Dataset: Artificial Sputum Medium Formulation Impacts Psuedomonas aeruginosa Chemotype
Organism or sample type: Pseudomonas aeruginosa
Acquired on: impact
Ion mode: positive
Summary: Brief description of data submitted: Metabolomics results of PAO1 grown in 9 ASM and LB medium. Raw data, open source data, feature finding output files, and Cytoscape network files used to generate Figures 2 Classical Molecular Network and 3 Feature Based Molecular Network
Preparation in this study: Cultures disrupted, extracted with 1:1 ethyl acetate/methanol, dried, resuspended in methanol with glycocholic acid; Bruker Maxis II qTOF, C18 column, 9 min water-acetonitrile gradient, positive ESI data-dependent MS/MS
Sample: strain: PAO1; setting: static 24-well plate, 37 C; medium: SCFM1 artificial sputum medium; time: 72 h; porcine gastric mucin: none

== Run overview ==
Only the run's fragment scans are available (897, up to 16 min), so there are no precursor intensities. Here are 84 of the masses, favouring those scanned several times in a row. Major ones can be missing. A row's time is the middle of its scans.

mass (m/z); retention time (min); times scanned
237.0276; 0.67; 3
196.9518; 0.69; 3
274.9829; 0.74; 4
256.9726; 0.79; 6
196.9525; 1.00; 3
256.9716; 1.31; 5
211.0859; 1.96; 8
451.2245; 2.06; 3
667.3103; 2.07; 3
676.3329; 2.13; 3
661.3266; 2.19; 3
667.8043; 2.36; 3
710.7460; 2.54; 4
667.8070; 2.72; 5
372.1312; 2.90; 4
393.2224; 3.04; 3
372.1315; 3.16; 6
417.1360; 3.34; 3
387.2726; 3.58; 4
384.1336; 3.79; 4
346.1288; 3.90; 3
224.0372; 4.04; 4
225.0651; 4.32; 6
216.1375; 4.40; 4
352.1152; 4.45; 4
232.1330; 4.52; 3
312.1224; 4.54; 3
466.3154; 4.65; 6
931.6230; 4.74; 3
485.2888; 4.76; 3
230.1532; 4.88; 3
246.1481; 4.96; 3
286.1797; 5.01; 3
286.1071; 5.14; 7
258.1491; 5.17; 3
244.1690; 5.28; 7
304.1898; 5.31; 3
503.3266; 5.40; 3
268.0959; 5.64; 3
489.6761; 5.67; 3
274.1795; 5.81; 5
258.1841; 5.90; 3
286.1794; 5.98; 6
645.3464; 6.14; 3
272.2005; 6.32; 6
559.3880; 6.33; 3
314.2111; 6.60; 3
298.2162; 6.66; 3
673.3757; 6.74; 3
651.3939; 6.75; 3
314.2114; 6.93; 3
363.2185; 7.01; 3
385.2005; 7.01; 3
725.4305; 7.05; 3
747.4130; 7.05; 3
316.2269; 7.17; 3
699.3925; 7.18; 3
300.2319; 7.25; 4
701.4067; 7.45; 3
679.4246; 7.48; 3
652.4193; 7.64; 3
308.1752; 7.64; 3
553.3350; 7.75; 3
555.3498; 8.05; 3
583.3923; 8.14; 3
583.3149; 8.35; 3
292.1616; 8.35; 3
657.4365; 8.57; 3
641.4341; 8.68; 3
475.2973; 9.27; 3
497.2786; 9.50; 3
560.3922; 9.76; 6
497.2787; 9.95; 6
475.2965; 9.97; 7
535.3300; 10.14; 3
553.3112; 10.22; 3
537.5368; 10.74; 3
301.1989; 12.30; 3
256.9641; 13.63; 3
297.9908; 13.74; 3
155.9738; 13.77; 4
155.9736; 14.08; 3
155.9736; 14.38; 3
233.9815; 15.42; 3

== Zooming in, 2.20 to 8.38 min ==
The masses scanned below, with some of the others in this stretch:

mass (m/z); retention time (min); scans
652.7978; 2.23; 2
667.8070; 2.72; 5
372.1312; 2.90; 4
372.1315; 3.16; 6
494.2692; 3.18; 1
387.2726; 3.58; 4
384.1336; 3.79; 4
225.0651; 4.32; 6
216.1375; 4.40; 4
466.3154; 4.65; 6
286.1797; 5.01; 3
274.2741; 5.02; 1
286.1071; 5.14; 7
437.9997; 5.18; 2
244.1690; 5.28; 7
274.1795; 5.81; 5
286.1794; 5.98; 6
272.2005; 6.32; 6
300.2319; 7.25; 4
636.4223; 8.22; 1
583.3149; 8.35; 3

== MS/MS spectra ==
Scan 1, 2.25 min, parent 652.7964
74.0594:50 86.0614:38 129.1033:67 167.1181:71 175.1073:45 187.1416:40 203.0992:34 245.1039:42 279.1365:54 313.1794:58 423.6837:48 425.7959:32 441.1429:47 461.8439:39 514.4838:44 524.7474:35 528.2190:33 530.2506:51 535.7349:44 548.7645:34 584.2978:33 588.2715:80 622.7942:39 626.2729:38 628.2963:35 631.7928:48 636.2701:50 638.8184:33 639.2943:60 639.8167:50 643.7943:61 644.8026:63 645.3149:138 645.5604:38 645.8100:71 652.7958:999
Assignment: Fragments with one fitting formula: 167.1181 C9H15N2O+, 74.0594 C3H8NO+. Formula: undetermined. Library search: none.

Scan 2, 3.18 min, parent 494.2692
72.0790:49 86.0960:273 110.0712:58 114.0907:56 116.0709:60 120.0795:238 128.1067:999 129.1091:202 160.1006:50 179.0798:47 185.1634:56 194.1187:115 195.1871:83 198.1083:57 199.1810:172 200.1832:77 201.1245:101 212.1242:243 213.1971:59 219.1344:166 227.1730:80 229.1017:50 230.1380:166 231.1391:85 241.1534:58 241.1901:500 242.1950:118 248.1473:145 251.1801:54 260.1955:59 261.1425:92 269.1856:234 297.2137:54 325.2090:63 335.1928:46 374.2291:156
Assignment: Fragments with one fitting formula: 128.1067 C7H14NO+, 120.0795 C8H10N+, 116.0709 C5H10NO2+, 86.0960 C5H12N+. Possible markers: 120.0795 (phenylalanine immonium), 86.0960 (leucine or isoleucine immonium). Formula: undetermined. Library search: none.

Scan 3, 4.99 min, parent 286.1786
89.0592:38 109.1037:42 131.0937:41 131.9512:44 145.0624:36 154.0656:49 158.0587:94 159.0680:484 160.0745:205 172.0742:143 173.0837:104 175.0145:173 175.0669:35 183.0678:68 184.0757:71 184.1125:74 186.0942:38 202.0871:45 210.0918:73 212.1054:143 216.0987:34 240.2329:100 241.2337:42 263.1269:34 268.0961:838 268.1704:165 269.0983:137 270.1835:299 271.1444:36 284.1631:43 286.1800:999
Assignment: C18H24NO2+; most likely C18H23NO2 as [M+H]+. No structure assigned.

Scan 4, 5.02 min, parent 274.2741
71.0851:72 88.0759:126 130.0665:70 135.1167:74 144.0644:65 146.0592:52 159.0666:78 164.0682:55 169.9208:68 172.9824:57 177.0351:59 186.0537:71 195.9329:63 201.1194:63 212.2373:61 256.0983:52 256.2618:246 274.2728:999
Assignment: Best ion formula, uncertain: C16H36NO2+. A better scan would help confirm this.

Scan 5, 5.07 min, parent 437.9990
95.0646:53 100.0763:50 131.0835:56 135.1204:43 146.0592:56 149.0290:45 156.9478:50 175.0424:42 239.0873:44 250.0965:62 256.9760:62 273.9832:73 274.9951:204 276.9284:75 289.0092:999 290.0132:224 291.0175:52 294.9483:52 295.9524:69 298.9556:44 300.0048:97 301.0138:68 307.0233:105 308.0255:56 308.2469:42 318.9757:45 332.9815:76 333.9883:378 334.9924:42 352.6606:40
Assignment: Formula: undetermined. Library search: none.

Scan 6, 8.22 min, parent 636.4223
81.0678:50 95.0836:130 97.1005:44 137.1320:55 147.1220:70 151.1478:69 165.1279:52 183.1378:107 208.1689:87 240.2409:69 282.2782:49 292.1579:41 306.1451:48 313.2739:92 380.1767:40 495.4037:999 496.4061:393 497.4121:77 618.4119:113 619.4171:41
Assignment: Tentatively the lipid PE 27:1;O (C32H62NO9P, [M+H]+).
Assigned peaks: 618.4119 = C32H61NO8P+ loss of H2O; 495.4037 = C30H55O5+; 313.2739 = C19H37O3+; 306.1451 = C13H25NO5P+; 282.2782 = C18H36NO+; 208.1689 = C13H22NO+; 183.1378 = C11H19O2+; 151.1478 = C11H19+; 137.1320 = C10H17+; 97.1005 = C7H13+

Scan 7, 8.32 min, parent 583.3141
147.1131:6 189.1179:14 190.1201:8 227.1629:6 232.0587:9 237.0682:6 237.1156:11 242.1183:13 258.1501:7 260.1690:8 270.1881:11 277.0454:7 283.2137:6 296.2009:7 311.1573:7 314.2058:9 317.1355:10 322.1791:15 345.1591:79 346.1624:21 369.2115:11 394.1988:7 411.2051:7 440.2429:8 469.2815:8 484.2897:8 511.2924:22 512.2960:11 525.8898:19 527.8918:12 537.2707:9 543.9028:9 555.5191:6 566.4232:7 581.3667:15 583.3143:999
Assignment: Mass differences fit C2H6O to 537.2707. Formula: undetermined. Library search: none.

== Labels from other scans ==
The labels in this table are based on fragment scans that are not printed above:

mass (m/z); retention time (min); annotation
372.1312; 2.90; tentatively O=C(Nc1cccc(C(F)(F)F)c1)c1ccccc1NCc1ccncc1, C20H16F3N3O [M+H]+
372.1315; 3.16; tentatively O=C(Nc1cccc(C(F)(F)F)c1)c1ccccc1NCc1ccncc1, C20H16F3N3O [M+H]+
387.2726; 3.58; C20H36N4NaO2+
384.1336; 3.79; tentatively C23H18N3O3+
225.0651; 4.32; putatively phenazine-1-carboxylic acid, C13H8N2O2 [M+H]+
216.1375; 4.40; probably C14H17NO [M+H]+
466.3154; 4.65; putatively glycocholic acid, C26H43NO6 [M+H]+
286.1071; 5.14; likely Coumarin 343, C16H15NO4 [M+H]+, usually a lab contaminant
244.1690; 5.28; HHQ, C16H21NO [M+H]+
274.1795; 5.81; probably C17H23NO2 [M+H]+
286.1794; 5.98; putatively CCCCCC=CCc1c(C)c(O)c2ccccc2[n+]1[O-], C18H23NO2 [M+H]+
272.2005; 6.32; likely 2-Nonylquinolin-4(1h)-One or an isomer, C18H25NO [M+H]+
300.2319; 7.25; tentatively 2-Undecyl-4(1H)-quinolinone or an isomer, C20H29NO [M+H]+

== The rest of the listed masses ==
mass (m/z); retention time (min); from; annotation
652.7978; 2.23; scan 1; no label
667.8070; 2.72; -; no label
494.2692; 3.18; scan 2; no label
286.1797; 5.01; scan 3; probably C18H23NO2 [M+H]+
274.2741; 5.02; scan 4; tentatively C16H36NO2+
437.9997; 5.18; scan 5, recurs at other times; no label (perhaps background, or a peak's tail)
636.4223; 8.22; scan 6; tentatively PE 27:1;O, C32H62NO9P [M+H]+
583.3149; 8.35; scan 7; no label